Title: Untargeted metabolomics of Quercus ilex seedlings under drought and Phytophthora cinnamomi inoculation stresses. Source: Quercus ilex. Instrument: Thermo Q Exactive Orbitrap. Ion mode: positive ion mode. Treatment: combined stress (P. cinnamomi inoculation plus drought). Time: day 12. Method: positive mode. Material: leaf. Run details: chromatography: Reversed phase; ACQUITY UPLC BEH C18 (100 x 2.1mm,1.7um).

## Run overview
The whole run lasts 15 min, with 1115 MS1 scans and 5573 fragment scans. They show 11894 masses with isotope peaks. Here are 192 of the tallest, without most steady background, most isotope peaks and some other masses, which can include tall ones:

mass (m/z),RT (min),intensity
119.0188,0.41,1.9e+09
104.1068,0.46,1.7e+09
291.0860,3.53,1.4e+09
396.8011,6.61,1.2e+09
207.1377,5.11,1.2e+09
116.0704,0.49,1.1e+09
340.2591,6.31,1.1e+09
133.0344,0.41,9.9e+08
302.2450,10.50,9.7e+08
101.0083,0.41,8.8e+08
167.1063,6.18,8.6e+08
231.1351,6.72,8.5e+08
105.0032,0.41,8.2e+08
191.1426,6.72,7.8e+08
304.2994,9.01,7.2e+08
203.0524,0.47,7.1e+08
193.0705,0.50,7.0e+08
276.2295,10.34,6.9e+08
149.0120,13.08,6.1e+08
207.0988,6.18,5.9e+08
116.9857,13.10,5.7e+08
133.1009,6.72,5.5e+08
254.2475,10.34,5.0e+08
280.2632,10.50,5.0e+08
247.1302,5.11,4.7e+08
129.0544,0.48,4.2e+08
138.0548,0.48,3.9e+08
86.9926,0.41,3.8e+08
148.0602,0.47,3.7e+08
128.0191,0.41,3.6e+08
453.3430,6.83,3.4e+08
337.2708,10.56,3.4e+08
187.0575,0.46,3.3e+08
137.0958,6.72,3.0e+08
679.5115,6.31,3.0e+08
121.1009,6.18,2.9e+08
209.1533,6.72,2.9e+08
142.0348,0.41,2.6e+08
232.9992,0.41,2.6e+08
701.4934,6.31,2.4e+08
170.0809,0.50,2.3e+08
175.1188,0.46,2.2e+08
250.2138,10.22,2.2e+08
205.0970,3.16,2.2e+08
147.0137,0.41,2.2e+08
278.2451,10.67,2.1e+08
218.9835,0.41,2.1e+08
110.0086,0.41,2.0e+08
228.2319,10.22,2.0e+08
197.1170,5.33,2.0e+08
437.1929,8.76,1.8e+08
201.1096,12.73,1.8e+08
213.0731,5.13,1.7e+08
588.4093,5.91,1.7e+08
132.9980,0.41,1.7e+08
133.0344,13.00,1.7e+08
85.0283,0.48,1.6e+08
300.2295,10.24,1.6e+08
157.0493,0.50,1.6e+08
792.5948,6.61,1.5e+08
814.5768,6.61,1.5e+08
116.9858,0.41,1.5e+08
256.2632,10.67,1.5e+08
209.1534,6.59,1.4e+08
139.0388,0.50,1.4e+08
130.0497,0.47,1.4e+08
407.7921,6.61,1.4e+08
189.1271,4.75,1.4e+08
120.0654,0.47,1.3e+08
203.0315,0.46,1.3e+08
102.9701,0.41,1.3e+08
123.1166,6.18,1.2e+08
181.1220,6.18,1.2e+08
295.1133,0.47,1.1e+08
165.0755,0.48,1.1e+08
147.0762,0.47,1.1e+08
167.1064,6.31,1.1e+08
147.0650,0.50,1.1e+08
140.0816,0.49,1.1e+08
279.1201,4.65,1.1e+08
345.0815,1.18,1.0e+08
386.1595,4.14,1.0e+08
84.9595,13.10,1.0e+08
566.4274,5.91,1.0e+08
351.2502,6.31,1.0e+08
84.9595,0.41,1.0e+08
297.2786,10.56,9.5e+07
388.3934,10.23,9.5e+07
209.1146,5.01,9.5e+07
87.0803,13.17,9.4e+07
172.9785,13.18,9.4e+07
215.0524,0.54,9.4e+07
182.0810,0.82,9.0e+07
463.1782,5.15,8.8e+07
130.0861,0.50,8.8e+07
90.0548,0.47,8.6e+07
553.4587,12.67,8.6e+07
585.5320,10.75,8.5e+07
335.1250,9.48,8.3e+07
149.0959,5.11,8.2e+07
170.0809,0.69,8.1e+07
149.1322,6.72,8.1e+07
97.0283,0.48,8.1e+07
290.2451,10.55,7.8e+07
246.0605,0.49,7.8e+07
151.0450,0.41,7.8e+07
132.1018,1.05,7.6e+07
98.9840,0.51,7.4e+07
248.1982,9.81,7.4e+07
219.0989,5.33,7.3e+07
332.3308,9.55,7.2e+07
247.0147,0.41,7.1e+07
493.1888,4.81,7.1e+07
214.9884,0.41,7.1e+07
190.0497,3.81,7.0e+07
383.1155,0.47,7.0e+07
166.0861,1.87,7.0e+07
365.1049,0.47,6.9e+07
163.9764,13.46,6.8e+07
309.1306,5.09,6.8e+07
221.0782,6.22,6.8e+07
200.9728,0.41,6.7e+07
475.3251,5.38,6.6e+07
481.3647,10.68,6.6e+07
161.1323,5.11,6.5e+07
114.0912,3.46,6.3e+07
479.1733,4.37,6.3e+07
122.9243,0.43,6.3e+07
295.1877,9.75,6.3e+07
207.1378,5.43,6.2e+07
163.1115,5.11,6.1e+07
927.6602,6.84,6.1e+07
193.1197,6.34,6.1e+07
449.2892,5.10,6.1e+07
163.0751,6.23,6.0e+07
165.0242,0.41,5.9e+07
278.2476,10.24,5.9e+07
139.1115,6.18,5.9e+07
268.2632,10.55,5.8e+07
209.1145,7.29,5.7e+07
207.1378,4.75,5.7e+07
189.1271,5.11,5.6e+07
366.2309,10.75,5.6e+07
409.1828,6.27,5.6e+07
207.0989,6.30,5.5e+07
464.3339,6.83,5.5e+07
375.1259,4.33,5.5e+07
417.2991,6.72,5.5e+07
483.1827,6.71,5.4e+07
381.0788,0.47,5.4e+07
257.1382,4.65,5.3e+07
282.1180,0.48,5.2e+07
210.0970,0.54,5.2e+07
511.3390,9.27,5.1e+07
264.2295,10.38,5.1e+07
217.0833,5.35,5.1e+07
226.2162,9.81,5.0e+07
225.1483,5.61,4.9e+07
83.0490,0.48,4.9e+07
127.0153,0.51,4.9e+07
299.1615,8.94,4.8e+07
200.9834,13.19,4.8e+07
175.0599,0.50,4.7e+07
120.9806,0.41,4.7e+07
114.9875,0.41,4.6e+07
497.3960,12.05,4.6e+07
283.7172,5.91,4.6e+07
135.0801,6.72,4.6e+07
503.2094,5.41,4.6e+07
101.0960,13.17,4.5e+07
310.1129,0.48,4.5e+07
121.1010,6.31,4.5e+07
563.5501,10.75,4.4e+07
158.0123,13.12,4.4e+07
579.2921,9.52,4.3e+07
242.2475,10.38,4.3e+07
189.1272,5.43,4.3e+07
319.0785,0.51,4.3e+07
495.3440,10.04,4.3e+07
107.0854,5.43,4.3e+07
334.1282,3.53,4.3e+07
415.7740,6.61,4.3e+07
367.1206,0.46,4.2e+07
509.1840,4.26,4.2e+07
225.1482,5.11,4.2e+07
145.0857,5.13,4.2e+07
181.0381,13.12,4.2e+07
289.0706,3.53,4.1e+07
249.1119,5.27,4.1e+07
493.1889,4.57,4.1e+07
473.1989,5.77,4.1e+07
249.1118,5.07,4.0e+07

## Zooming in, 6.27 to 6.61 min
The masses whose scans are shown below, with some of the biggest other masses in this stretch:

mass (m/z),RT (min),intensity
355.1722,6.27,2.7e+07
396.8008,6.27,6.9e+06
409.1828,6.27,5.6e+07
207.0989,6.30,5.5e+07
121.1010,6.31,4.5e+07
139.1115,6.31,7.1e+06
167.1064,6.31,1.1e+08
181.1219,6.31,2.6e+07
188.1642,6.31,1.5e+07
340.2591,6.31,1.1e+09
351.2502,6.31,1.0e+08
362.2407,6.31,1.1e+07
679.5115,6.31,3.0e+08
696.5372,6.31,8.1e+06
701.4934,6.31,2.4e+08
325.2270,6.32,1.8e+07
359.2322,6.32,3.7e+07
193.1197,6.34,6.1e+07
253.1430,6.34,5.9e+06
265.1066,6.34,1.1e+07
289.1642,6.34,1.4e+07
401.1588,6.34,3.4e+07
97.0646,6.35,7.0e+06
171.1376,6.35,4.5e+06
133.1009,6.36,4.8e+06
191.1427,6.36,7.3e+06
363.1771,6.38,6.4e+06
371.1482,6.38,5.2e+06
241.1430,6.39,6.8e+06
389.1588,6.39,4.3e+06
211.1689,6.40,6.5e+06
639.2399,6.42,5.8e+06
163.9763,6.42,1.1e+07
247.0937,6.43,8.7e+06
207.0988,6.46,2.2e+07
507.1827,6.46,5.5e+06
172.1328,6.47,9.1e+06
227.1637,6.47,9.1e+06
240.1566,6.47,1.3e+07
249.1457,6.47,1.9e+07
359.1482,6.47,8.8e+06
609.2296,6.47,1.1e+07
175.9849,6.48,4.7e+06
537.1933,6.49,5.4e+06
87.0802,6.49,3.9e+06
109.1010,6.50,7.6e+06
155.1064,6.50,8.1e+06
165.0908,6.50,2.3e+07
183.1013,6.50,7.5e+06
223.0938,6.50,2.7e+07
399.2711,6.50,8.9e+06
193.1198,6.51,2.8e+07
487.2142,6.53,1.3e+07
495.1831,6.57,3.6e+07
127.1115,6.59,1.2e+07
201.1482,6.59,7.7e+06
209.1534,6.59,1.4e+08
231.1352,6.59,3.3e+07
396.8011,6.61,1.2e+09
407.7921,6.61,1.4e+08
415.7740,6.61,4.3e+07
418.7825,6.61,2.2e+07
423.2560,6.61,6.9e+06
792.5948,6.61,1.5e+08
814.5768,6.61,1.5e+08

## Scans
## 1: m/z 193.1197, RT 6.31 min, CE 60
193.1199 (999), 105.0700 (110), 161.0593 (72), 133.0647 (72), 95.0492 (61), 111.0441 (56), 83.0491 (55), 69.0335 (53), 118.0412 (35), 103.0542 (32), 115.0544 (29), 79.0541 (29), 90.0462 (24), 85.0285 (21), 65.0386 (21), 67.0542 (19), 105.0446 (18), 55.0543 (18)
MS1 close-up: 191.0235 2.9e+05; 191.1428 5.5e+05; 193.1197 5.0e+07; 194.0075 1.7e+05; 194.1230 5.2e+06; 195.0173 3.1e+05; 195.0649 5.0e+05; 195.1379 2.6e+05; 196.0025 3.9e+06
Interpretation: C10H18NaO2+; most likely C10H18O2 as [M+Na]+. No structure assigned.
Annotated peaks:
- 193.1199 precursor
- 105.0700 C8H9+
- 95.0492 C6H7O+
- 85.0285 C4H5O2+ (C6H13Na lost)
- 83.0491 C5H7O+ (C5H11NaO lost)
- 79.0541 C6H7+
- 69.0335 C4H5O+ (C6H13NaO lost)
- 67.0542 C5H7+ (C5H11NaO2 lost)
- 65.0386 C5H5+
- 55.0543 C4H7+ (C6H11NaO2 lost)
Ranked candidates for C10H18O2 [M+Na]+:
- Sobrerol, CC1=CCC(C(C)(C)O)CC1O: 0.40
- 2-exo-hydroxy-1,8-cineole, CC1(C)OC2(C)CCC1CC2O: 0.07
- 1,7,7-trimethylbicyclo[2.2.1]heptane-2,3-diol, CC1(C)C2CCC1(C)C(O)C2O: 0.04
- 2-[(1S)-4-(hydroxymethyl)cyclohex-3-en-1-yl]propan-2-ol, CC(C)(O)C1CC=C(CO)CC1: 0.03
- CC1(C)C2CC(O)C(C)(O)C1C2: 0.03
- not listed: 0.43

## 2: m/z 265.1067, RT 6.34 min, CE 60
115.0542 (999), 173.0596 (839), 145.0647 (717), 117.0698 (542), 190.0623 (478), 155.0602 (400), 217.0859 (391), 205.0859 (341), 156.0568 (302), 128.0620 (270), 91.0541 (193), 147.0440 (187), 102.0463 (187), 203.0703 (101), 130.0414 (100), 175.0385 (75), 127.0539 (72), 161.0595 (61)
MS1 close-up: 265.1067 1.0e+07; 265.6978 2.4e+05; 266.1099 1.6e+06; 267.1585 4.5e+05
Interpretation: The ion is C14H17O5+.
Annotated peaks:
- 217.0859 C13H13O3+ (CH4O2 lost)
- 205.0859 C12H13O3+ (C2H4O2 lost)
- 203.0703 C12H11O3+ (C2H6O2 lost)
- 190.0623 C11H10O3+•
- 175.0385 C10H7O3+ (C4H10O2 lost)
- 173.0596 C11H9O2+ (C3H8O3 lost)
- 161.0595 C10H9O2+ (C4H8O3 lost)
- 156.0568 C11H8O+•
- 147.0440 C9H7O2+ (C5H10O3 lost)
- 145.0647 C10H9O+ (C4H8O4 lost)
- 130.0414 C9H6O+•
- 128.0620 C10H8+•
- 127.0539 C10H7+ (C4H10O5 lost)
- 117.0698 C9H9+ (C5H8O5 lost)
- 115.0542 C9H7+ (C5H10O5 lost)
- 102.0463 C8H6+•
- 91.0541 C7H7+ (C7H10O5 lost)

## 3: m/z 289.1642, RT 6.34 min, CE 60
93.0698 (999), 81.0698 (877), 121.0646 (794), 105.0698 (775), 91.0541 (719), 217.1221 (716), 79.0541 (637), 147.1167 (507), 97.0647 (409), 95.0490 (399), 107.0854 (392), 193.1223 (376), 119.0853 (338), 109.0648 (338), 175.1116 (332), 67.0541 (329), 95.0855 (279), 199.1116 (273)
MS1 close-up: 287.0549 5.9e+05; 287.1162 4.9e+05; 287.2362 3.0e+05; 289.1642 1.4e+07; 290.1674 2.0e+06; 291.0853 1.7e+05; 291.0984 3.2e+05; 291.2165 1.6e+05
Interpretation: C14H25O6+; most likely C14H24O6 as [M+H]+. No structure assigned.
Annotated peaks:
- 217.1221 C14H17O2+
- 199.1116 C14H15O+
- 193.1223 C12H17O2+
- 175.1116 C12H15O+
- 147.1167 C11H15+
- 121.0646 C8H9O+
- 119.0853 C9H11+
- 109.0648 C7H9O+ (C7H16O5 lost)
- 107.0854 C8H11+ (C6H14O6 lost)
- 105.0698 C8H9+
- 97.0647 C6H9O+ (C8H16O5 lost)
- 95.0855 C7H11+ (C7H14O6 lost)
- 95.0490 C6H7O+ (C8H18O5 lost)
- 93.0698 C7H9+ (C7H16O6 lost)
- 91.0541 C7H7+
- 81.0698 C6H9+
- 79.0541 C6H7+
- 67.0541 C5H7+
Ranked candidates for C14H24O6 [M+H]+:
- 3,10-dihydroxy-4,9-dimethyldodec-6-enedioic acid, CC(CC=CCC(C)C(O)CC(=O)O)C(O)CC(=O)O: 0.30
- not listed: 0.70

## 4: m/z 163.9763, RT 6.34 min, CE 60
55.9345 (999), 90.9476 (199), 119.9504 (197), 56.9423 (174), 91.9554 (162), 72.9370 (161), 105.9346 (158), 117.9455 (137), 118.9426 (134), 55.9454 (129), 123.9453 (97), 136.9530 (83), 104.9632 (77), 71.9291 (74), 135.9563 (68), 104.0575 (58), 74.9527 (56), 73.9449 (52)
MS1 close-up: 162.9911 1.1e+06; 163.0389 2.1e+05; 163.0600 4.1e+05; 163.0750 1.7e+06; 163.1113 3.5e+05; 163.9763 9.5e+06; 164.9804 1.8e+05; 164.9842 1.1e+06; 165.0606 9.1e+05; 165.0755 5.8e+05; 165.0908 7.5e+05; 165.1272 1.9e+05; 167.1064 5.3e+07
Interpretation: Likely inorganic or metal-containing ion.

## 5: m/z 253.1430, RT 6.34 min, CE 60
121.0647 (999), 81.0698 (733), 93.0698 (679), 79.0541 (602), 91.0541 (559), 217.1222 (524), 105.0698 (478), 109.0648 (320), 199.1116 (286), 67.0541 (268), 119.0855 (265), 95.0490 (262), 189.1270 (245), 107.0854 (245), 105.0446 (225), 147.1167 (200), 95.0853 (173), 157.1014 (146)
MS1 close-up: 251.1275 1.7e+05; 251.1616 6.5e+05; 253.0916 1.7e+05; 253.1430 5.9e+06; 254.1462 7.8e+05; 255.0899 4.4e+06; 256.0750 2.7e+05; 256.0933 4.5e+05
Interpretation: Appears at about the same time as scan 3, and together they fit one molecule, C14H24O6, as [M+H]+ there and [M+H-2H2O]+ here. So this ion is probably C14H21O4+.
Annotated peaks:
- 217.1222 C14H17O2+ (2 H2O lost)
- 199.1116 C14H15O+ (3 H2O lost)
- 189.1270 C13H17O+ (CH2O2 + H2O lost)
- 157.1014 C12H13+
- 147.1167 C11H15+ (C3H6O4 lost)
- 121.0647 C8H9O+ (C6H12O3 lost)
- 119.0855 C9H11+ (C5H10O4 lost)
- 109.0648 C7H9O+ (C7H12O3 lost)
- 107.0854 C8H11+ (C6H10O4 lost)
- 105.0698 C8H9+ (C6H12O4 lost)
- 95.0853 C7H11+ (C7H10O4 lost)
- 95.0490 C6H7O+ (C8H14O3 lost)
- 93.0698 C7H9+ (C7H12O4 lost)
- 91.0541 C7H7+ (C7H14O4 lost)
- 81.0698 C6H9+ (C8H12O4 lost)
- 79.0541 C6H7+ (C8H14O4 lost)
- 67.0541 C5H7+ (C9H14O4 lost)

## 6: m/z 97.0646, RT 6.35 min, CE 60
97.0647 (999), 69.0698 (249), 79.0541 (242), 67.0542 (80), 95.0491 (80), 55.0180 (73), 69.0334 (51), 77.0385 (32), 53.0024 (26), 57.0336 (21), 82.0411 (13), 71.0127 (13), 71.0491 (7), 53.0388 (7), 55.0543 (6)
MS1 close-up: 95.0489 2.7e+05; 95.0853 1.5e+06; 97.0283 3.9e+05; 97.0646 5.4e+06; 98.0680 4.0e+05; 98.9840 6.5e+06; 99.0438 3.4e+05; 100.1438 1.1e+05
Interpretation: Elutes with scan 3, which has this ion among its fragments, so it may be a piece broken off in the ion source. Going by this scan only: The ion is C6H9O+.
Annotated peaks:
- 97.0647 precursor
- 79.0541 C6H7+ (H2O lost)
- 69.0698 C5H9+ (CO lost)
- 69.0334 C4H5O+ (C2H4 lost)
- 67.0542 C5H7+ (CH2O lost)
- 57.0336 C3H5O+ (C3H4 lost)
- 55.0180 C3H3O+ (C3H6 lost)
- 53.0024 C3HO+ (C3H8 lost)

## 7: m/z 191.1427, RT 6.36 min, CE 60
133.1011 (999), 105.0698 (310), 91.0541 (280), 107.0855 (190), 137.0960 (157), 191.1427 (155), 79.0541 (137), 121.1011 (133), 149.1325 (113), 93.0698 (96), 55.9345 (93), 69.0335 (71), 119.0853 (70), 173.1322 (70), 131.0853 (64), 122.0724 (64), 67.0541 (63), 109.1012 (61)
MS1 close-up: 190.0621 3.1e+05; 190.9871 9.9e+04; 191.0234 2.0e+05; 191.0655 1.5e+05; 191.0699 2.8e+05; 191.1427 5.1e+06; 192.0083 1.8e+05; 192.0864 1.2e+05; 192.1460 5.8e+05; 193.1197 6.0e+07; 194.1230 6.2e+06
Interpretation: The ion is C13H19O+.
Annotated peaks:
- 191.1427 precursor
- 173.1322 C13H17+ (H2O lost)
- 149.1325 C11H17+ (C2H2O lost)
- 137.0960 C9H13O+ (C4H6 lost)
- 133.1011 C10H13+ (C3H6O lost)
- 131.0853 C10H11+ (C3H8O lost)
- 121.1011 C9H13+ (C4H6O lost)
- 119.0853 C9H11+ (C4H8O lost)
- 109.1012 C8H13+ (C5H6O lost)
- 107.0855 C8H11+ (C5H8O lost)
- 105.0698 C8H9+ (C5H10O lost)
- 93.0698 C7H9+ (C6H10O lost)
- 91.0541 C7H7+ (C6H12O lost)
- 79.0541 C6H7+ (C7H12O lost)
- 69.0335 C4H5O+ (C9H14 lost)
- 67.0541 C5H7+ (C8H12O lost)

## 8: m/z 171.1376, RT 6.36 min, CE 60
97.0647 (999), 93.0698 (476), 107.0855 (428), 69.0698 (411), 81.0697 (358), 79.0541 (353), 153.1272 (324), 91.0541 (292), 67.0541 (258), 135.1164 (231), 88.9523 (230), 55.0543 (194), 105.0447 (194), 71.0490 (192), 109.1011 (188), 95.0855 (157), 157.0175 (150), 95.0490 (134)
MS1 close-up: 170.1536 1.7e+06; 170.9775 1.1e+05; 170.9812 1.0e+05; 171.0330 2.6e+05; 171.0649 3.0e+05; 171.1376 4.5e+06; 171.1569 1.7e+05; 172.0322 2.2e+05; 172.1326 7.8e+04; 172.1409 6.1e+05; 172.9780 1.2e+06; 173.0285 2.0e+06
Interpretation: Elutes with scan 1, and together they fit one molecule, C10H18O2, as [M+Na]+ there and [M+H]+ here. So this ion is probably C10H19O2+.
Annotated peaks:
- 153.1272 C10H17O+ (H2O lost)
- 135.1164 C10H15+ (2 H2O lost)
- 109.1011 C8H13+ (C2H6O2 lost)
- 107.0855 C8H11+
- 97.0647 C6H9O+ (C4H10O lost)
- 95.0855 C7H11+ (C3H8O2 lost)
- 93.0698 C7H9+
- 91.0541 C7H7+
- 81.0697 C6H9+ (C4H10O2 lost)
- 79.0541 C6H7+
- 71.0490 C4H7O+ (C6H12O lost)
- 69.0698 C5H9+ (C5H10O2 lost)
- 67.0541 C5H7+ (C5H12O2 lost)
- 55.0543 C4H7+ (C6H12O2 lost)

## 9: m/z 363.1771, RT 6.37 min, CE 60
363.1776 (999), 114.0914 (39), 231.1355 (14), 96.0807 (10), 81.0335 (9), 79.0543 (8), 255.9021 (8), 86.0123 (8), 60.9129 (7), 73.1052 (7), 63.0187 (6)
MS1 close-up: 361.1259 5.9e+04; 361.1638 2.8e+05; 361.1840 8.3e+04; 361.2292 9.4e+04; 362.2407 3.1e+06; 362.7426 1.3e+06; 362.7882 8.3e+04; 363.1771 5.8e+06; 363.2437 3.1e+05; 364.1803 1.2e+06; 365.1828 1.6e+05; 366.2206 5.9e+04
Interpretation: Neutral losses: C5H8O4 to 231.1355. Fragments with one fitting formula: 114.0914 C6H12NO+, 96.0807 C6H10N+, 81.0335 C5H5O+, 79.0543 C6H7+.

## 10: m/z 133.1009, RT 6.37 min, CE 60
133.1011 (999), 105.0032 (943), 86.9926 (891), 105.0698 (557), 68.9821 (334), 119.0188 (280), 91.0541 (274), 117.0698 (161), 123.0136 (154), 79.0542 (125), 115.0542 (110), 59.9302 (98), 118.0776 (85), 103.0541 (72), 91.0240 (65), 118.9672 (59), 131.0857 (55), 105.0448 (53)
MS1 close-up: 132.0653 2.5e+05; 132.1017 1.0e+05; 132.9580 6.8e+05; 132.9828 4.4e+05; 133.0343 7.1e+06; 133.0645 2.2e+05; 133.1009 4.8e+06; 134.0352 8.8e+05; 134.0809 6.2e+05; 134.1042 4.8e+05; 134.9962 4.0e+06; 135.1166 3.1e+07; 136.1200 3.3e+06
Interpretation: The ion is C10H13+. Possibly formed in the source. Some main peaks are unassigned, so the spectrum may be mixed. The spectrum may be mixed.

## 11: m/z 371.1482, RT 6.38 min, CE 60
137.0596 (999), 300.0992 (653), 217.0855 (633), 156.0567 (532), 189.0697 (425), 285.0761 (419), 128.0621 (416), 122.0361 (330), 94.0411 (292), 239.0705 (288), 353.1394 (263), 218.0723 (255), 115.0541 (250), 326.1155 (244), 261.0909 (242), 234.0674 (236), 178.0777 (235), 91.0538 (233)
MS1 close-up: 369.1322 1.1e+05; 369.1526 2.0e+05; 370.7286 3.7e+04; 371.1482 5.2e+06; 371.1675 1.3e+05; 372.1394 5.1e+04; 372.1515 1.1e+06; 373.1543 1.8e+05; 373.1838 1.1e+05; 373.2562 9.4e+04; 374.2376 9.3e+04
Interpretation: [M+H-H2O]+ of C21H24O7; probably Medioresil, COc1cc(C2OCC3C(c4cc(OC)c(O)c(OC)c4)OCC23)ccc1O or a near isomer.
Annotated peaks:
- 326.1155 C19H18O5+•
- 300.0992 C17H16O5+•
- 285.0761 C16H13O5+ (C5H10O lost)
- 261.0909 C18H13O2+
- 239.0705 C15H11O3+ (C6H12O3 lost)
- 234.0674 C16H10O2+•
- 218.0723 C16H10O+•
- 217.0855 C13H13O3+ (C8H10O3 lost)
- 189.0697 C15H9+ (C6H14O6 lost)
- 178.0777 C14H10+•
- 156.0567 C11H8O+•
- 137.0596 C8H9O2+
- 128.0621 C10H8+•
- 122.0361 C7H6O2+•
- 115.0541 C9H7+
- 94.0411 C6H6O+•
- 91.0538 C7H7+
Ranked candidates for C21H24O7 [M+H-H2O]+:
- Medioresil, COc1cc(C2OCC3C(c4cc(OC)c(O)c(OC)c4)OCC23)ccc1O: 0.49
- not listed: 0.51

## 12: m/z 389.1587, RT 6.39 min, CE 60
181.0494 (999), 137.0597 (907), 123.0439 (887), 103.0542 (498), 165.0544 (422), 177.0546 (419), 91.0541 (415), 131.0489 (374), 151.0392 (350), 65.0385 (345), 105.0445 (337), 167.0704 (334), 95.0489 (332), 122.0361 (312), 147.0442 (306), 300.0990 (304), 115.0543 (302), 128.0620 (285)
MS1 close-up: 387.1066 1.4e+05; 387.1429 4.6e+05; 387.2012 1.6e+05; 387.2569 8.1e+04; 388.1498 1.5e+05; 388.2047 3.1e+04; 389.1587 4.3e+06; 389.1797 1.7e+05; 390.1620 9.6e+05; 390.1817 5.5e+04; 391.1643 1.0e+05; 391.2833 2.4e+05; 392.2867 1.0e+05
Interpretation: Comes out with scan 11, and the two masses fit one molecule, C21H24O7, as [M+H-H2O]+ there and [M+H]+ here. So this ion is probably C21H25O7+.
Annotated peaks:
- 300.0990 C17H16O5+•
- 181.0494 C9H9O4+
- 177.0546 C10H9O3+
- 167.0704 C9H11O3+
- 165.0544 C9H9O3+
- 151.0392 C8H7O3+
- 147.0442 C9H7O2+
- 137.0597 C8H9O2+
- 131.0489 C9H7O+
- 128.0620 C10H8+•
- 123.0439 C7H7O2+
- 122.0361 C7H6O2+•
- 115.0543 C9H7+
- 103.0542 C8H7+
- 95.0489 C6H7O+
- 91.0541 C7H7+
- 65.0385 C5H5+

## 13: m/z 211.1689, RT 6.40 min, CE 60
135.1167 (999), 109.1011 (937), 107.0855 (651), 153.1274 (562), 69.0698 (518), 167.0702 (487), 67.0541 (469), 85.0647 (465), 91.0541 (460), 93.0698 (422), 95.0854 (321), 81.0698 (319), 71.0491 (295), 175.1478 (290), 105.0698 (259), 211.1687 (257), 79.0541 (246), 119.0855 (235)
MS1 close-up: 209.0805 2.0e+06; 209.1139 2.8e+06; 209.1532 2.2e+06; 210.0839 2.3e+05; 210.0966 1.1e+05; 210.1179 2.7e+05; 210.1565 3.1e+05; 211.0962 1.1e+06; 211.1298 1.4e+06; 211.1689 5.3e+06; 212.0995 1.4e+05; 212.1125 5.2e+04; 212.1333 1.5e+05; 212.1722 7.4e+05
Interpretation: C13H23O2+; most likely C13H22O2 as [M+H]+. No structure assigned.
Annotated peaks:
- 211.1687 precursor
- 175.1478 C13H19+ (2 H2O lost)
- 153.1274 C10H17O+ (C3H6O lost)
- 135.1167 C10H15+ (C3H8O2 lost)
- 109.1011 C8H13+ (C5H10O2 lost)
- 107.0855 C8H11+ (C5H12O2 lost)
- 105.0698 C8H9+
- 95.0854 C7H11+ (C6H12O2 lost)
- 93.0698 C7H9+ (C6H14O2 lost)
- 91.0541 C7H7+
- 85.0647 C5H9O+ (C8H14O lost)
- 81.0698 C6H9+ (C7H14O2 lost)
- 79.0541 C6H7+ (C7H16O2 lost)
- 71.0491 C4H7O+ (C9H16O lost)
- 69.0698 C5H9+ (C8H14O2 lost)
- 67.0541 C5H7+ (C8H16O2 lost)

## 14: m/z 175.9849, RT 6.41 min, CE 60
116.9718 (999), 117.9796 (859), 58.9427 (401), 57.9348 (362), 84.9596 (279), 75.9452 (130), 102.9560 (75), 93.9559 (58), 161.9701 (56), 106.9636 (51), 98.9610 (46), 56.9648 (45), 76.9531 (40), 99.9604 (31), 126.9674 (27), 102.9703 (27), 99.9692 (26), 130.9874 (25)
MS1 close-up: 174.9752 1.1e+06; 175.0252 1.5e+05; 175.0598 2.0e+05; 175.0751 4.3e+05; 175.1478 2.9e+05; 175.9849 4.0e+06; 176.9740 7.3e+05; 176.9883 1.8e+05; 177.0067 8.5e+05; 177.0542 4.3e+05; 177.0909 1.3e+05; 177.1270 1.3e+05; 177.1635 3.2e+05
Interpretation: Likely inorganic or metal-containing ion.

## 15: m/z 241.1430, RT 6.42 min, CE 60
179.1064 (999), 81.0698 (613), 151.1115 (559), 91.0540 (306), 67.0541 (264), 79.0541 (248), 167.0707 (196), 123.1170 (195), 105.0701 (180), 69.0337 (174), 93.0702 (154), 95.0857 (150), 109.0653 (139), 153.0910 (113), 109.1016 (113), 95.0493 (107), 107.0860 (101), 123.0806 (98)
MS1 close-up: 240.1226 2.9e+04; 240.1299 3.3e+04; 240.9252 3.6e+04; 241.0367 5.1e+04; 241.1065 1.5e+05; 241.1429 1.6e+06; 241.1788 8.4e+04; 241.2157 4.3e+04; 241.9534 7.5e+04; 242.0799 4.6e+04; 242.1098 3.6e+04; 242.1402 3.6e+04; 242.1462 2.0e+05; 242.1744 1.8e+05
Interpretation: C13H21O4+; most likely C13H20O4 as [M+H]+. No structure assigned.
Annotated peaks:
- 179.1064 C11H15O2+ (C2H6O2 lost)
- 167.0707 C9H11O3+ (C4H10O lost)
- 153.0910 C9H13O2+ (C4H8O2 lost)
- 151.1115 C10H15O+ (C3H6O3 lost)
- 123.1170 C9H15+ (C4H6O4 lost)
- 123.0806 C8H11O+ (C5H10O3 lost)
- 109.1016 C8H13+ (C5H8O4 lost)
- 109.0653 C7H9O+ (C6H12O3 lost)
- 107.0860 C8H11+ (C5H10O4 lost)
- 105.0701 C8H9+ (C5H12O4 lost)
- 95.0857 C7H11+ (C6H10O4 lost)
- 95.0493 C6H7O+ (C7H14O3 lost)
- 93.0702 C7H9+ (C6H12O4 lost)
- 91.0540 C7H7+ (C6H14O4 lost)
- 81.0698 C6H9+ (C7H12O4 lost)
- 79.0541 C6H7+ (C7H14O4 lost)
- 69.0337 C4H5O+ (C9H16O3 lost)
- 67.0541 C5H7+ (C8H14O4 lost)

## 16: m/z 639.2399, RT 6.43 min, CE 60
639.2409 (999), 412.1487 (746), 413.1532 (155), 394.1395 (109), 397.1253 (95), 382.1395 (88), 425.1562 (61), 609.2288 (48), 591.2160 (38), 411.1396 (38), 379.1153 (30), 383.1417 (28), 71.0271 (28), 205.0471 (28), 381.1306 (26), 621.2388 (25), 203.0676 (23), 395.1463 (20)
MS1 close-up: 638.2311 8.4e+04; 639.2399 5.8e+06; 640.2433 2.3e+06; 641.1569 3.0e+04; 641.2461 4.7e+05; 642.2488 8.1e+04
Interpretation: C32H40NaO12+; most likely C32H40O12 as [M+Na]+. No structure assigned.
Annotated peaks:
- 639.2409 precursor
- 609.2288 C31H38NaO11+ (CH2O lost)
- 425.1562 C22H26NaO7+
- 412.1487 C21H25NaO7+•
- 397.1253 C20H22NaO7+
- 394.1395 C21H23NaO6+•
- 382.1395 C20H23NaO6+•
Ranked candidates for C32H40O12 [M+Na]+:
- COc1cc(C(O)C(CO)Oc2c(OC)cc(C3Oc4c(OC)cc(CCCO)cc4C3CO)cc2OC)cc(OC)c1O (in silico): 0.17
- not listed: 0.83

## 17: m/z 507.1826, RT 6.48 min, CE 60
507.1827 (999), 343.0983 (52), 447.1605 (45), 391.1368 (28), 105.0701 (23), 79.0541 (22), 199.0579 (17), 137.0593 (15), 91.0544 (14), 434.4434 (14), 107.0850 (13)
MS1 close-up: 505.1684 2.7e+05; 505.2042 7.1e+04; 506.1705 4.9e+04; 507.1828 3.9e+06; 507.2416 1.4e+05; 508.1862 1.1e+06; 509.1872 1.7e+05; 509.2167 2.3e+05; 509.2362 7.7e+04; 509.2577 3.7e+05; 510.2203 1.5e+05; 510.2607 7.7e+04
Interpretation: C23H32NaO11+; most likely C23H32O11 as [M+Na]+. No structure assigned.
Annotated peaks:
- 507.1827 precursor
- 391.1368 C18H24NaO8+ (C5H8O3 lost)
- 199.0579 C7H12NaO5+
- 137.0593 C8H9O2+
- 107.0850 C8H11+
- 105.0701 C8H9+
- 91.0544 C7H7+
- 79.0541 C6H7+
Ranked candidates for C23H32O11 [M+Na]+:
- C=CCc1ccc(OC2OC(COC(=O)CC(C)(O)CC(=O)OC)C(O)C(O)C2O)c(OC)c1 (in silico): 0.12
- not listed: 0.88

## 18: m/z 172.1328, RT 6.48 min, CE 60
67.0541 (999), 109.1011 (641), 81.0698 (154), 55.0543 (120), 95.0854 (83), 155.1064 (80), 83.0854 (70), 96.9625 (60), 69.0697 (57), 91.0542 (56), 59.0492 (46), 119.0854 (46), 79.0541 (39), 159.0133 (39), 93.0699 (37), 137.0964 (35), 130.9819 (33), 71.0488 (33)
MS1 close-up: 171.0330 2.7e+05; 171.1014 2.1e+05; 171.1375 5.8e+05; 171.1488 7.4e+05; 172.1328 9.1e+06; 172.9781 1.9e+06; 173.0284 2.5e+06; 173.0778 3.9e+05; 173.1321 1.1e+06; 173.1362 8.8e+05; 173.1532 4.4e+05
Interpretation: The ion is C9H18NO2+.
Annotated peaks:
- 155.1064 C9H15O2+ (NH3 lost)
- 119.0854 C9H11+ (2 H2O + NH3 lost)
- 109.1011 C8H13+ (CH5NO2 lost)
- 95.0854 C7H11+ (C2H7NO2 lost)
- 91.0542 C7H7+
- 83.0854 C6H11+ (C3H7NO2 lost)
- 81.0698 C6H9+ (C3H9NO2 lost)
- 69.0697 C5H9+ (C4H9NO2 lost)
- 67.0541 C5H7+ (C4H11NO2 lost)
- 59.0492 C3H7O+ (C6H11NO lost)
- 55.0543 C4H7+ (C5H11NO2 lost)

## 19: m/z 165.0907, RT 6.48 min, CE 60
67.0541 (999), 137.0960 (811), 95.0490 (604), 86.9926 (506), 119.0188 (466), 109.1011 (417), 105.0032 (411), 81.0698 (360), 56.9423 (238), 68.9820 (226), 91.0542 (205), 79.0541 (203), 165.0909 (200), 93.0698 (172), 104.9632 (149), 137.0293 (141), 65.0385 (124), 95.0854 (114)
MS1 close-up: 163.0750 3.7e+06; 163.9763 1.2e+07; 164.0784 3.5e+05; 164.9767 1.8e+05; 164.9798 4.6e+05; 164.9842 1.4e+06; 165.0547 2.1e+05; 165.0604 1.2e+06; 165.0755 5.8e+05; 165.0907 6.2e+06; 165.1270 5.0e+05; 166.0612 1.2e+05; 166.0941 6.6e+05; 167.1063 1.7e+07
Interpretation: The ion is C10H13O2+.
Annotated peaks:
- 165.0909 precursor
- 137.0960 C9H13O+ (CO lost)
- 109.1011 C8H13+ (C2O2 lost)
- 95.0854 C7H11+ (C3H2O2 lost)
- 95.0490 C6H7O+ (C4H6O lost)
- 93.0698 C7H9+ (C3H4O2 lost)
- 91.0542 C7H7+ (C3H6O2 lost)
- 81.0698 C6H9+ (C4H4O2 lost)
- 79.0541 C6H7+ (C4H6O2 lost)
- 67.0541 C5H7+ (C5H6O2 lost)
- 65.0385 C5H5+ (C5H8O2 lost)

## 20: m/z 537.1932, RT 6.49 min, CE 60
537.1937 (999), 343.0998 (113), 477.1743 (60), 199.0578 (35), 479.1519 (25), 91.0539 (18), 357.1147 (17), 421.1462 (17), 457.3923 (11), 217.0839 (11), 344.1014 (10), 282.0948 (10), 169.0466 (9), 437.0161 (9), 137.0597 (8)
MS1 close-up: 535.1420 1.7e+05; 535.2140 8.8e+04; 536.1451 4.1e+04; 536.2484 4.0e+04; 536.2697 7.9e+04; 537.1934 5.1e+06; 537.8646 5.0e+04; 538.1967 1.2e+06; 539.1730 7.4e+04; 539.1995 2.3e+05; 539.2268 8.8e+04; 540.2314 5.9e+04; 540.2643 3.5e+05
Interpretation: C24H34NaO12+; most likely C24H34O12 as [M+Na]+. No structure assigned.
Annotated peaks:
- 537.1937 precursor
- 479.1519 C21H28NaO11+ (C3H6O lost)
- 477.1743 C24H29O10+
- 421.1462 C19H26NaO9+ (C5H8O3 lost)
- 357.1147 C14H22NaO9+ (C10H12O3 lost)
- 343.0998 C13H20NaO9+ (C11H14O3 lost)
- 217.0839 C11H14NaO3+
- 199.0578 C7H12NaO5+
- 169.0466 C6H10NaO4+
- 137.0597 C8H9O2+
- 91.0539 C7H7+

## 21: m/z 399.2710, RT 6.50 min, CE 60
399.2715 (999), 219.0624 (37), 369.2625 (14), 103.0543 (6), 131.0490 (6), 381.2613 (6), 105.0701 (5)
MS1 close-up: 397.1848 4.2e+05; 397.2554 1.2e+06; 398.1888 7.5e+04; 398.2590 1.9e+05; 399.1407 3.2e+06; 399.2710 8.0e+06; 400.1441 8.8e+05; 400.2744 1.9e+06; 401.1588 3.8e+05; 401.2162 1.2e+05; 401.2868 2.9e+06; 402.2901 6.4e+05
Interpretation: Tentative composition C20H40NaO6+. This scan alone may not settle the call.

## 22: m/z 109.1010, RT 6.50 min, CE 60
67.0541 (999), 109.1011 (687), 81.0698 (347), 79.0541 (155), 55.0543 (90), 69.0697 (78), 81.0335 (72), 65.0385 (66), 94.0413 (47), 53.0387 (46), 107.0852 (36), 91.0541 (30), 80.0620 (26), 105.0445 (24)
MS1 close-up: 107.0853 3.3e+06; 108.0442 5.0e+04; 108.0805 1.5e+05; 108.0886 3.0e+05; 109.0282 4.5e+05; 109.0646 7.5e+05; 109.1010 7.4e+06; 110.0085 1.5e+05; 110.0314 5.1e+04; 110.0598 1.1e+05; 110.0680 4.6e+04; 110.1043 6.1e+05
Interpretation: The ion is C8H13+.
Annotated peaks:
- 109.1011 precursor
- 81.0698 C6H9+ (C2H4 lost)
- 79.0541 C6H7+ (C2H6 lost)
- 69.0697 C5H9+ (C3H4 lost)
- 67.0541 C5H7+ (C3H6 lost)
- 65.0385 C5H5+ (C3H8 lost)
- 55.0543 C4H7+ (C4H6 lost)
- 53.0387 C4H5+ (C4H8 lost)

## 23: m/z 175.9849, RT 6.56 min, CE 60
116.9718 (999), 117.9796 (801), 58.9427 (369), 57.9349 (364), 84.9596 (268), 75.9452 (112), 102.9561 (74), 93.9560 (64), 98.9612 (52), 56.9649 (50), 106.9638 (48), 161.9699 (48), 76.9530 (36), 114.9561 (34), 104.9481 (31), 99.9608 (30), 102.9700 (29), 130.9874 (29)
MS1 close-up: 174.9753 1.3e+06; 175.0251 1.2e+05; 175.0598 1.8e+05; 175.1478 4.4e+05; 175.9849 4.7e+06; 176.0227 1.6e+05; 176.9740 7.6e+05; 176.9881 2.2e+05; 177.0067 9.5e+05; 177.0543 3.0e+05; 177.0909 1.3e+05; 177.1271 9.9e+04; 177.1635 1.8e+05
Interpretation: Likely inorganic or metal-containing ion.

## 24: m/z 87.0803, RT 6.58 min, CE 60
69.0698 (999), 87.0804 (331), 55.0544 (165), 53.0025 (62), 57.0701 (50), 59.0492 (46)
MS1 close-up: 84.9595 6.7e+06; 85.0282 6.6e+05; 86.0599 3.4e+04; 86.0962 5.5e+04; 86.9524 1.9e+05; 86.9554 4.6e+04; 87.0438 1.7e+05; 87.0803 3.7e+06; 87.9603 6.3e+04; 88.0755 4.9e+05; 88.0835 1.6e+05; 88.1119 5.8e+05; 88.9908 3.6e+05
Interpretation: C5H11O+; most likely C5H10O as [M+H]+. No structure assigned.
Annotated peaks:
- 87.0804 precursor
- 69.0698 C5H9+ (H2O lost)
- 59.0492 C3H7O+ (C2H4 lost)
- 57.0701 C4H9+ (CH2O lost)
- 55.0544 C4H7+ (CH4O lost)
Ranked candidates for C5H10O [M+H]+:
- Cyclopentanol, OC1CCCC1: 0.25
- 2-Methyltetrahydrofuran, CC1CCCO1: 0.05
- Isoprenol, C=C(C)CCO: 0.04
- Tetrahydropyran, C1CCOCC1: 0.03
- not listed: 0.63

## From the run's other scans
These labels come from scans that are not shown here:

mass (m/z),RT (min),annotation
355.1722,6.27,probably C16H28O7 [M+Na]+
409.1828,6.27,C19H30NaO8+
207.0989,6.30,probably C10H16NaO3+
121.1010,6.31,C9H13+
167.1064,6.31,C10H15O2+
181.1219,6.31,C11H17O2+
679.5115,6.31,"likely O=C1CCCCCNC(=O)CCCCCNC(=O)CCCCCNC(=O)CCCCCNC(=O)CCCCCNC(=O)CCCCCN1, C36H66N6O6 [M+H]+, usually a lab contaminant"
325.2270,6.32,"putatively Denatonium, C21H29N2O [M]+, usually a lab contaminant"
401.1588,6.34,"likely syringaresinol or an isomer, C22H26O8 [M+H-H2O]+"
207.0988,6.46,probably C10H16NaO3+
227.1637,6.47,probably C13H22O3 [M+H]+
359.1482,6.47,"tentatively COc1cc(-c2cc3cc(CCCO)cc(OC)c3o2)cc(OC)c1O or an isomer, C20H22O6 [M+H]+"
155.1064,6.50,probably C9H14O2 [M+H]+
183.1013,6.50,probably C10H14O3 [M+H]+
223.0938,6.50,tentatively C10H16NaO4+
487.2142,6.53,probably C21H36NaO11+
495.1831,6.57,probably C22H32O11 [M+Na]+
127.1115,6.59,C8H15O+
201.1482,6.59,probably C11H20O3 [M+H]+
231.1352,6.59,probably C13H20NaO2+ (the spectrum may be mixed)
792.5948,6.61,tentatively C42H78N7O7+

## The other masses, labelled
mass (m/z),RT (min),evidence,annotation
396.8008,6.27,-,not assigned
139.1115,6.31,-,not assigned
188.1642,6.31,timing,probably [M+NH4]+ of the molecule that gives 193.1197 (C10H18O2)
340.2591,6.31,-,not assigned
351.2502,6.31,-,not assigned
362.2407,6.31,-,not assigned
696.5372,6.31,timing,"probably [M+NH4]+ of the molecule that gives 679.5115 (C36H66N6O6), usually a lab contaminant"
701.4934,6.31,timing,"probably [M+Na]+ of the molecule that gives 679.5115 (C36H66N6O6), usually a lab contaminant"
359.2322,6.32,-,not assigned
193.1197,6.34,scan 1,probably C10H18O2 [M+Na]+
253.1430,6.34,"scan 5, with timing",probably [M+H-2H2O]+ of the molecule that gives 289.1642 (C14H24O6)
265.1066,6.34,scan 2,C14H17O5+
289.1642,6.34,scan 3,probably C14H24O6 [M+H]+
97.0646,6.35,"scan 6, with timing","C6H9O+, probably an in-source fragment of the molecule that gives 289.1642 (C14H24O6)"
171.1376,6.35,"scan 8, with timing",probably [M+H]+ of the molecule that gives 193.1197 (C10H18O2)
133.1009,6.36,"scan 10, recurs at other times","probably C10H13+ (the spectrum may be mixed) (perhaps background, or a peak's tail)"
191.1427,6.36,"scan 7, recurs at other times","C13H19O+ (perhaps background, or a peak's tail)"
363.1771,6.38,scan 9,not assigned
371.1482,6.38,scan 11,"likely Medioresil or an isomer, C21H24O7 [M+H-H2O]+"
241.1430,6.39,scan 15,probably C13H20O4 [M+H]+
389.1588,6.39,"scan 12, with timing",probably [M+H]+ of the molecule that gives 371.1482 (likely Medioresil or an isomer)
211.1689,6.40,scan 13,probably C13H22O2 [M+H]+
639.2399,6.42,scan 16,probably C32H40O12 [M+Na]+
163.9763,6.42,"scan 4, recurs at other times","probably an inorganic or metal-containing ion (perhaps background, or a peak's tail)"
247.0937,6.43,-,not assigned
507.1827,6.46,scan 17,probably C23H32O11 [M+Na]+
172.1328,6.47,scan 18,C9H18NO2+
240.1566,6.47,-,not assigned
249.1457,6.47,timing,probably [M+Na]+ of the molecule that gives 227.1637 (C13H22O3)
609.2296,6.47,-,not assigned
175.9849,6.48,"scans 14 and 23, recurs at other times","probably an inorganic or metal-containing ion (perhaps background, or a peak's tail)"
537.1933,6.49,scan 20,probably C24H34O12 [M+Na]+
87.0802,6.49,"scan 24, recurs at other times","probably C5H10O [M+H]+ (perhaps background, or a peak's tail)"
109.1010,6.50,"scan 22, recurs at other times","C8H13+ (perhaps background, or a peak's tail)"
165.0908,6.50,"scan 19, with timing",probably [M+H-H2O]+ of the molecule that gives 183.1013 (C10H14O3)
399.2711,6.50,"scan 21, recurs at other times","tentatively C20H40NaO6+ (perhaps background, or a peak's tail)"
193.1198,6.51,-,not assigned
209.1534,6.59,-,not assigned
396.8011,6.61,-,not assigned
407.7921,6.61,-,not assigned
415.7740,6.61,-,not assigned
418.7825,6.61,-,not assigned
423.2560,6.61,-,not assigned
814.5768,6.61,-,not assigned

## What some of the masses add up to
- At 6.31 min, 3 masses probably come from one molecule, likely O=C1CCCCCNC(=O)CCCCCNC(=O)CCCCCNC(=O)CCCCCNC(=O)CCCCCNC(=O)CCCCCN1 (C36H66N6O6), usually a lab contaminant: 679.5115 [M+H]+, 701.4934 [M+Na]+ and 696.5372 [M+NH4]+.
- At 6.34 min, 3 masses probably come from one molecule, C10H18O2: 193.1197 [M+Na]+, 171.1376 [M+H]+ and 188.1642 [M+NH4]+.
- At 6.34 min, 3 masses probably come from one molecule, C14H24O6: 289.1642 [M+H]+, 253.1430 [M+H-2H2O]+ and 97.0646 fragment.
- At 6.38 min, 2 masses probably come from one molecule, likely Medioresil or an isomer (C21H24O7): 371.1482 [M+H-H2O]+ and 389.1588 [M+H]+.
- At 6.47 min, 2 masses probably come from one molecule, C13H22O3: 227.1637 [M+H]+ and 249.1457 [M+Na]+.
- At 6.50 min, 2 masses probably come from one molecule, C10H14O3: 183.1013 [M+H]+ and 165.0908 [M+H-H2O]+.